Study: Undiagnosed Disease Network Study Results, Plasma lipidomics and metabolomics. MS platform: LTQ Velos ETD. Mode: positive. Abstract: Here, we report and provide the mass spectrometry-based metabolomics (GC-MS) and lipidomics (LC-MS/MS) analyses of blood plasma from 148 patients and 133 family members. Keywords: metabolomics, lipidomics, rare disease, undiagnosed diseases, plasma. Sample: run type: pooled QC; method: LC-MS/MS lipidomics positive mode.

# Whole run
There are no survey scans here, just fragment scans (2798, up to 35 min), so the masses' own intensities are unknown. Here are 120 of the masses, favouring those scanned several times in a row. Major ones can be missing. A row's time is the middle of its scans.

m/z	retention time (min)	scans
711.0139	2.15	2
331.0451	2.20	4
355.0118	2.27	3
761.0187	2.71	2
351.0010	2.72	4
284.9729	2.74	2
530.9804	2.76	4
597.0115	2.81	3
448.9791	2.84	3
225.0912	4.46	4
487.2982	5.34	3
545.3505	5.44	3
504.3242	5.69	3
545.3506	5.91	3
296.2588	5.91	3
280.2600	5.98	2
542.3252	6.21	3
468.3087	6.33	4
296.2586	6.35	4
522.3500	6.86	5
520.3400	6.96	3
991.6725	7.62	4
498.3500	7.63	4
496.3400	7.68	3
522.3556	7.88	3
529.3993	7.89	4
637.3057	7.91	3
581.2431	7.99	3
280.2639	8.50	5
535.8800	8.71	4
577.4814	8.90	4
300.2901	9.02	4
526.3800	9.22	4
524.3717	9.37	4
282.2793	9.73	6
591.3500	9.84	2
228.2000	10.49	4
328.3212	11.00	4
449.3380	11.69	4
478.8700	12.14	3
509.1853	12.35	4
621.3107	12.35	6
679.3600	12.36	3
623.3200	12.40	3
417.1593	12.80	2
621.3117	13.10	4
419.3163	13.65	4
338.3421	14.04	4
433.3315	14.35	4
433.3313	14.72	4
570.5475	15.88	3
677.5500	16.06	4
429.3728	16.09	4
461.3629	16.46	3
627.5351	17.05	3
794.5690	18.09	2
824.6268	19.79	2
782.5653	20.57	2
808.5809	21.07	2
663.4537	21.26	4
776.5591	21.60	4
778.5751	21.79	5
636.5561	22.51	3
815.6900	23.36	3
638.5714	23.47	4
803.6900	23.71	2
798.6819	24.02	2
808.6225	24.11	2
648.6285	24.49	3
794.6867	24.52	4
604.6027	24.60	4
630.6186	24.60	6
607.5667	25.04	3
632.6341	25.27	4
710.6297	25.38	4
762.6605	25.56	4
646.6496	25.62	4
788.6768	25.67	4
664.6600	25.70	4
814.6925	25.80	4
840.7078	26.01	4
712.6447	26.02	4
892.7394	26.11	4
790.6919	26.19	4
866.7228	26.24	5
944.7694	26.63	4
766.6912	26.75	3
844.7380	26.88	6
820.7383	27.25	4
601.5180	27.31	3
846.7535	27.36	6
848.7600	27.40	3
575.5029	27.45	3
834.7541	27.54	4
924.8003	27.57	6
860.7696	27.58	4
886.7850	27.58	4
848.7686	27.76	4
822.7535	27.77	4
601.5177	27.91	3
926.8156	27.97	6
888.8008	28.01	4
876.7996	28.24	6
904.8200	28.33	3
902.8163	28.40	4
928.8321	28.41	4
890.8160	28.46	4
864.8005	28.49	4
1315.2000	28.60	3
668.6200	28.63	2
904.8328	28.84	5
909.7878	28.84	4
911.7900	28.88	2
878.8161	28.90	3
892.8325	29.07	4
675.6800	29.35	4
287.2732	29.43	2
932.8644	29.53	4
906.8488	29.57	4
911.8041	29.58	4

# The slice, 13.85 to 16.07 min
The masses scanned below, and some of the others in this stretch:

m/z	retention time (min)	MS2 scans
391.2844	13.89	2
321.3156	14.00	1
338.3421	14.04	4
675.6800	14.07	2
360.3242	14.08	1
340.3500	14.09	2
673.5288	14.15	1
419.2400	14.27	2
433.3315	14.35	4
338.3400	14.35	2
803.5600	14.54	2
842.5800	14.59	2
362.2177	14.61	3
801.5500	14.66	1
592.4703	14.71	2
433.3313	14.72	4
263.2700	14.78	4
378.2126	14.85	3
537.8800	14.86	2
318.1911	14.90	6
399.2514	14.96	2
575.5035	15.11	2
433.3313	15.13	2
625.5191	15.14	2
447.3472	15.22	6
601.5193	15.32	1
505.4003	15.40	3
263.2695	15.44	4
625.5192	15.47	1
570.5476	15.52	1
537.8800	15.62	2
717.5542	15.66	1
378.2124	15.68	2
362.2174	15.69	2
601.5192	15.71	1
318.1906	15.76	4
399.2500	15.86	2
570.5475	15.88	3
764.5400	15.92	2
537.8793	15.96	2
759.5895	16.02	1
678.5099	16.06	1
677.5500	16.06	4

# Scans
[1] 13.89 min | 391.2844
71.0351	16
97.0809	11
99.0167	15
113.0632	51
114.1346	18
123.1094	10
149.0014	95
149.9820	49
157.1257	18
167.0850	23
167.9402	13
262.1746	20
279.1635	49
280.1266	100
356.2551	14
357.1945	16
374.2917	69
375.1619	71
Ion formula probably C24H39O4+. Much of the strong signal is not assigned to this ion.

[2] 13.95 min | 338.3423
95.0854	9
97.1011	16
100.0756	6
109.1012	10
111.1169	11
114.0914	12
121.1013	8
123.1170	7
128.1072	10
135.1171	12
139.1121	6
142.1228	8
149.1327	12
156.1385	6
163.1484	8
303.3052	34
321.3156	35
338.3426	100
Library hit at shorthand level: FA 22:1 amide | C22H43NO | [M+H]+.
Fragment ions:
- 97.1011 = C7H13+
- 109.1012 = C8H13+
- 111.1169 = C8H15+
- 114.0914 = C6H12NO+
- 121.1013 = C9H13+
- 123.1170 = C9H15+
- 128.1072 = C7H14NO+
- 135.1171 = C10H15+
- 139.1121 = C9H15O+
- 142.1228 = C8H16NO+
- 149.1327 = C11H17+
- 156.1385 = C9H18NO+
- 163.1484 = C12H19+
- 303.3052 = C22H39+ (loss of H2O + NH3)
- 321.3156 = C22H41O+ (loss of NH3)
- 338.3426 = C22H44NO+ (precursor)

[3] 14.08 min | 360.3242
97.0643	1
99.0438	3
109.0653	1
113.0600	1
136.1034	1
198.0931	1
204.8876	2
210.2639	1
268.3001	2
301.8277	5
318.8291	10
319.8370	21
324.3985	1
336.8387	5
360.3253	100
Elutes with scan 2, and the two masses fit one molecule, C22H43NO, as [M+H]+ there and [M+Na]+ here. So this ion is probably C22H43NNaO+.

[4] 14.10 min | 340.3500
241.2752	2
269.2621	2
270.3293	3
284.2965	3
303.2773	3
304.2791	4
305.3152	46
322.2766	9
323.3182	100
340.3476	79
Tentatively the lipid FA 22:1 amide (C22H43NO, [M+H]+). The selected precursor is its M+2 isotope peak.

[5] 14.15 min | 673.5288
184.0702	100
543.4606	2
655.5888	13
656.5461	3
Ion formula probably C37H74N2O6P+.

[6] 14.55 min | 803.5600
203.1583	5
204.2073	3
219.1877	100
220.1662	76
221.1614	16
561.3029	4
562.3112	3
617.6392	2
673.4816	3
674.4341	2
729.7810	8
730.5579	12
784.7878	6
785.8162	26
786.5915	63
Ion formula probably C48H73N4O6+. The selected precursor is its M+2 isotope peak.

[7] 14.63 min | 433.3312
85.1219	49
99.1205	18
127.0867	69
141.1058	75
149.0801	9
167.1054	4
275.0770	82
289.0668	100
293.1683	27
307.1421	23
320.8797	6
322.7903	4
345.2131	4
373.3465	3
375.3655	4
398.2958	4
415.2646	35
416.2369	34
Ion formula probably C27H45O4+. A better scan would help confirm this. Much of the strong signal is not assigned to this ion.

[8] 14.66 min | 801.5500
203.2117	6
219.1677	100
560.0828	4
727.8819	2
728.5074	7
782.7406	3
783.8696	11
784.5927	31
Ion formula probably C48H73N4O6+. A better scan would help confirm this. Much of the strong signal is not assigned to this ion.

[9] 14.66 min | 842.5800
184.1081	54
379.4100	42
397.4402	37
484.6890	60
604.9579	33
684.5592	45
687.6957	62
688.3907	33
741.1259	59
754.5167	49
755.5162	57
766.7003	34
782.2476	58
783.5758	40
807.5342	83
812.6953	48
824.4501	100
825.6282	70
Ion formula probably C50H76N5O6+. This ion alone may not settle the call.

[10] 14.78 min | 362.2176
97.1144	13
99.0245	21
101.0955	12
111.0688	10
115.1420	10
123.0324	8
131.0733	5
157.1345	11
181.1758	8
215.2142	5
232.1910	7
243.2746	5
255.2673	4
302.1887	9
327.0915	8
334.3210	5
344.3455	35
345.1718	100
Composition C17H32NO7+; not identified further. A better scan would help confirm this.

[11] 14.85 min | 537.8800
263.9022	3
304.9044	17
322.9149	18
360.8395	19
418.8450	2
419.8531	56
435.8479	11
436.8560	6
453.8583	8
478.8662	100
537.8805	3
Reads as inorganic or metal-containing ion.

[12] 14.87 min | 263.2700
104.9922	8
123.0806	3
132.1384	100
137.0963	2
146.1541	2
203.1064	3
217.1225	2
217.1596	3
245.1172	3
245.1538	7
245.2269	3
Ion formula probably C14H35N2O2+.
Fragment ions:
- 132.1384 = C7H18NO+

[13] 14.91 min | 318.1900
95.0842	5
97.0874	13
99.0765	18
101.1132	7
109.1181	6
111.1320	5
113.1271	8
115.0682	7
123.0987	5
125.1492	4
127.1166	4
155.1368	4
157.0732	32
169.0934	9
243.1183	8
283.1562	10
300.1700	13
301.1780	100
Composition C15H28NO6+; not identified further. A better scan would help confirm this. Much of the strong signal is not assigned to this ion.

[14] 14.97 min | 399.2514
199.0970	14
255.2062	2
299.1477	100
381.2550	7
Composition C18H40O7P+; not identified further. A better scan would help confirm this. Much of the strong signal is not assigned to this ion.

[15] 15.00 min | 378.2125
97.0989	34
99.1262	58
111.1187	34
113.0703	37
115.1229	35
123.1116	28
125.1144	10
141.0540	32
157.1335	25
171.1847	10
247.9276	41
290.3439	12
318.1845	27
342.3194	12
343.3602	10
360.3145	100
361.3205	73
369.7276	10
Low-mass fragments fit 115.1229 C6H15N2+, 113.0703 C5H9N2O+.

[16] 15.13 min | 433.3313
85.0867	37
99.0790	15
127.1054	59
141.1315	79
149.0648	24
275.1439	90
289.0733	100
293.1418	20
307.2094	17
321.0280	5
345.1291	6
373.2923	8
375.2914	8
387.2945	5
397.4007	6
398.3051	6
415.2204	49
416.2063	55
Ion formula probably C27H45O4+. A better scan would help confirm this. Much of the strong signal is not assigned to this ion.

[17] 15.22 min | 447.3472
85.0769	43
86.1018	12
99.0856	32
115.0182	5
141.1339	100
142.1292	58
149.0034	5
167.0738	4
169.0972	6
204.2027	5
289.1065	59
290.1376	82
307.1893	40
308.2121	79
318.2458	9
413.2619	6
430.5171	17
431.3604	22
Ion formula probably C28H47O4+. A better scan would help confirm this. Much of the strong signal is not assigned to this ion.

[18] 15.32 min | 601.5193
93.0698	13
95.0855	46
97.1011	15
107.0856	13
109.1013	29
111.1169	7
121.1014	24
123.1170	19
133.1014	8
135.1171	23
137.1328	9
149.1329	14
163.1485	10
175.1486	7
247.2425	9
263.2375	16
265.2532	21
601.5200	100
Likely formula C39H70O5 ([M+H-H2O]+, ion C39H69O4+).
Fragment ions:
- 93.0698 = C7H9+
- 95.0855 = C7H11+
- 97.1011 = C7H13+
- 107.0856 = C8H11+
- 109.1013 = C8H13+
- 111.1169 = C8H15+
- 121.1014 = C9H13+
- 123.1170 = C9H15+
- 133.1014 = C10H13+
- 135.1171 = C10H15+
- 137.1328 = C10H17+
- 149.1329 = C11H17+
- 163.1485 = C12H19+
- 175.1486 = C13H19+
- 247.2425 = C18H31+
- 263.2375 = C18H31O+
- 265.2532 = C18H33O+
- 601.5200 = C39H69O4+ (precursor)

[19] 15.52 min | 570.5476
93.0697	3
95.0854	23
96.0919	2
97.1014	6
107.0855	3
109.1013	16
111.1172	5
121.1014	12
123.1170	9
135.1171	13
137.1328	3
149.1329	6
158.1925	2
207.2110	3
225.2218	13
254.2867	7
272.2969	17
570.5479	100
Low-mass fragments fit 149.1329 C11H17+, 137.1328 C10H17+, 135.1171 C10H15+, 123.1170 C9H15+, 121.1014 C9H13+, 111.1172 C8H15+, 109.1013 C8H13+, 107.0855 C8H11+, 97.1014 C7H13+, 95.0854 C7H11+, 93.0697 C7H9+.

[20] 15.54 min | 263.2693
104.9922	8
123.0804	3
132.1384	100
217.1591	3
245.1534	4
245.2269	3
Ion formula probably C14H35N2O2+.
Fragment ions:
- 132.1384 = C7H18NO+

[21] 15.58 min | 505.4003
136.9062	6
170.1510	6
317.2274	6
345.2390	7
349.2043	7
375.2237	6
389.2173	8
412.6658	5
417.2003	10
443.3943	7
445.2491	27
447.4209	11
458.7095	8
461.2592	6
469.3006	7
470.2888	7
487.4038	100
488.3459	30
Ion formula probably C30H53N2O4+. A better scan would help confirm this.

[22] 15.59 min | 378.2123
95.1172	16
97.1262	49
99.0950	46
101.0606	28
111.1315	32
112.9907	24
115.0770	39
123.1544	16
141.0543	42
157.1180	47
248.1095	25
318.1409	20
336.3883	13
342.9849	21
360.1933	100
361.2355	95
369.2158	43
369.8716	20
No annotation.

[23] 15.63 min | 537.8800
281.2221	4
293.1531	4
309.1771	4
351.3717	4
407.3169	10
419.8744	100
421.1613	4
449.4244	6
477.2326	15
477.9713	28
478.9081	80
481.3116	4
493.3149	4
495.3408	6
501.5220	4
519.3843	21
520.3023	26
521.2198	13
Reads as inorganic or metal-containing ion. A better scan would help confirm this.

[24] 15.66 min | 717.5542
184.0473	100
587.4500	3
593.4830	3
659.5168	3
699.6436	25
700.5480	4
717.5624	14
Tentatively the lipid SM 34:2;O3 (C39H77N2O7P, [M+H]+). A better scan would help confirm this.
Fragment ions:
- 184.0473 = C7H8N2O4+•
- 717.5624 = C39H78N2O7P+ (precursor)

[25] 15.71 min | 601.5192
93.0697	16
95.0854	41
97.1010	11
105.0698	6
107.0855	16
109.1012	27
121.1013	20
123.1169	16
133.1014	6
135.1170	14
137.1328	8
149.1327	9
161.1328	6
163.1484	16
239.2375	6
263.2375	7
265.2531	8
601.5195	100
Likely formula C39H70O5 ([M+H-H2O]+, ion C39H69O4+).
Fragment ions:
- 93.0697 = C7H9+
- 95.0854 = C7H11+
- 97.1010 = C7H13+
- 105.0698 = C8H9+
- 107.0855 = C8H11+
- 109.1012 = C8H13+
- 121.1013 = C9H13+
- 123.1169 = C9H15+
- 133.1014 = C10H13+
- 135.1170 = C10H15+
- 137.1328 = C10H17+
- 149.1327 = C11H17+
- 161.1328 = C12H17+
- 163.1484 = C12H19+
- 239.2375 = C16H31O+
- 263.2375 = C18H31O+
- 265.2531 = C18H33O+
- 601.5195 = C39H69O4+ (precursor)

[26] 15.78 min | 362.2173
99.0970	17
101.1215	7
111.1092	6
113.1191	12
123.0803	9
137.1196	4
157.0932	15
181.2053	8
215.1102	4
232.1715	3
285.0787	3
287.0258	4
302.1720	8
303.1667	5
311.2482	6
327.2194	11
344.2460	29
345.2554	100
Composition C17H32NO7+; not identified further. A better scan would help confirm this.

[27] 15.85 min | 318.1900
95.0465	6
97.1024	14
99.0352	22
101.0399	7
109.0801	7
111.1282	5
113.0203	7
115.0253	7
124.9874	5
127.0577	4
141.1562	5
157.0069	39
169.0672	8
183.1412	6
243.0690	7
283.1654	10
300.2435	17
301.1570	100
Composition C15H28NO6+; not identified further. A better scan would help confirm this. Much of the strong signal is not assigned to this ion.

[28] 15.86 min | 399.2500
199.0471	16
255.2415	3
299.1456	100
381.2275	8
Composition C18H40O7P+; not identified further. A better scan would help confirm this. Much of the strong signal is not assigned to this ion.

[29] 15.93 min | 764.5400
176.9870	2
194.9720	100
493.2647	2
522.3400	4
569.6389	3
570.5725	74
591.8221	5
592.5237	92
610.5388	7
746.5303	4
Ion formula probably C40H79NO10P+. A better scan would help confirm this.
Fragment ions:
- 610.5388 = C37H72NO5+

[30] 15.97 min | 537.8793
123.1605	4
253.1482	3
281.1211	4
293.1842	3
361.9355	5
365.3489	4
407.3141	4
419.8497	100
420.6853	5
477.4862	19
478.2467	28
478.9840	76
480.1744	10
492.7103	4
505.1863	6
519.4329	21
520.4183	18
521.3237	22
Reads as inorganic or metal-containing ion. A better scan would help confirm this.

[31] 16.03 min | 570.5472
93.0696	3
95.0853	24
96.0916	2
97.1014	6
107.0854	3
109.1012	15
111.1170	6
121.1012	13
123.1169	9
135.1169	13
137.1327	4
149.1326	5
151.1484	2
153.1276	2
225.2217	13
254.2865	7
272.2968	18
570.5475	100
Low-mass fragments fit 153.1276 C10H17O+, 151.1484 C11H19+, 149.1326 C11H17+, 137.1327 C10H17+, 135.1169 C10H15+, 123.1169 C9H15+, 121.1012 C9H13+, 111.1170 C8H15+, 109.1012 C8H13+, 107.0854 C8H11+, 97.1014 C7H13+, 95.0853 C7H11+, 93.0696 C7H9+.

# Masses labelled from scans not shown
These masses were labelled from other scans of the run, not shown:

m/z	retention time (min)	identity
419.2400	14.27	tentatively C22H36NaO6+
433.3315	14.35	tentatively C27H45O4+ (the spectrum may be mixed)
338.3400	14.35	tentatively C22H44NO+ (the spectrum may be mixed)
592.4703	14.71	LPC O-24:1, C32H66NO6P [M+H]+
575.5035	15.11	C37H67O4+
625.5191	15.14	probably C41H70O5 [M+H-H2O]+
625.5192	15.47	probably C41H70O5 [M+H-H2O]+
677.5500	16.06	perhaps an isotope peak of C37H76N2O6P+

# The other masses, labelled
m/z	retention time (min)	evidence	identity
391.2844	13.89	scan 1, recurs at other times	tentatively C24H39O4+ (the spectrum may be mixed) (perhaps background, or a peak's tail)
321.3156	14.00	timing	probably [M+H-NH3]+ of the molecule that gives 338.3421 (putatively FA 22:1 amide), usually a lab contaminant
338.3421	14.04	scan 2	putatively FA 22:1 amide, C22H43NO [M+H]+, usually a lab contaminant
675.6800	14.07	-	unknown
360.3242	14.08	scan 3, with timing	probably [M+Na]+ of the molecule that gives 338.3421 (putatively FA 22:1 amide), usually a lab contaminant
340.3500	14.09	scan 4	perhaps an isotope peak of C22H44NO+
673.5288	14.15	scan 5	tentatively C37H74N2O6P+
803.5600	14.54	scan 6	perhaps an isotope peak of C48H73N4O6+
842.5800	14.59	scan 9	tentatively C50H76N5O6+
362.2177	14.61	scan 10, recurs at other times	probably C17H32NO7+ (perhaps background, or a peak's tail)
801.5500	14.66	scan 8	tentatively C48H73N4O6+ (the spectrum may be mixed)
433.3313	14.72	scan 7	tentatively C27H45O4+ (the spectrum may be mixed)
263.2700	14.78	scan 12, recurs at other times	tentatively C14H35N2O2+ (perhaps background, or a peak's tail)
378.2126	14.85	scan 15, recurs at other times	unknown (perhaps background, or a peak's tail)
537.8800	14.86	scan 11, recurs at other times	probably an inorganic or metal-containing ion (perhaps background, or a peak's tail)
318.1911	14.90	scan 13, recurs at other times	probably C15H28NO6+ (the spectrum may be mixed) (perhaps background, or a peak's tail)
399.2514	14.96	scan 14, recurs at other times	probably C18H40O7P+ (the spectrum may be mixed) (perhaps background, or a peak's tail)
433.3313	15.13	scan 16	tentatively C27H45O4+ (the spectrum may be mixed)
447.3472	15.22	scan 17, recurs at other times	tentatively C28H47O4+ (the spectrum may be mixed) (perhaps background, or a peak's tail)
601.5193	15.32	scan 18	probably C39H70O5 [M+H-H2O]+
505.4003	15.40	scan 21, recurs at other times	tentatively C30H53N2O4+ (perhaps background, or a peak's tail)
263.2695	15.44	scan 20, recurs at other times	tentatively C14H35N2O2+ (perhaps background, or a peak's tail)
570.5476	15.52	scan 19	unknown
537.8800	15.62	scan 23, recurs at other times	probably an inorganic or metal-containing ion (perhaps background, or a peak's tail)
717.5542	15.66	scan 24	tentatively SM 34:2;O3, C39H77N2O7P [M+H]+
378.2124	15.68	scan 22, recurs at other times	unknown (perhaps background, or a peak's tail)
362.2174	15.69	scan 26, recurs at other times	probably C17H32NO7+ (perhaps background, or a peak's tail)
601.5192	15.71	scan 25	probably C39H70O5 [M+H-H2O]+
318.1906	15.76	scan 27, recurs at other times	probably C15H28NO6+ (the spectrum may be mixed) (perhaps background, or a peak's tail)
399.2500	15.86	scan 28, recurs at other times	probably C18H40O7P+ (the spectrum may be mixed) (perhaps background, or a peak's tail)
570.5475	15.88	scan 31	unknown
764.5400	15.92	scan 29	tentatively C40H79NO10P+
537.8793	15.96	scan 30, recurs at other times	probably an inorganic or metal-containing ion (perhaps background, or a peak's tail)
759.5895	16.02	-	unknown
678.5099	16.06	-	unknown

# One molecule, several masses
- At 14.04 min, 3 masses probably come from one molecule, putatively FA 22:1 amide (C22H43NO), usually a lab contaminant: 338.3421 [M+H]+, 360.3242 [M+Na]+ and 321.3156 [M+H-NH3]+.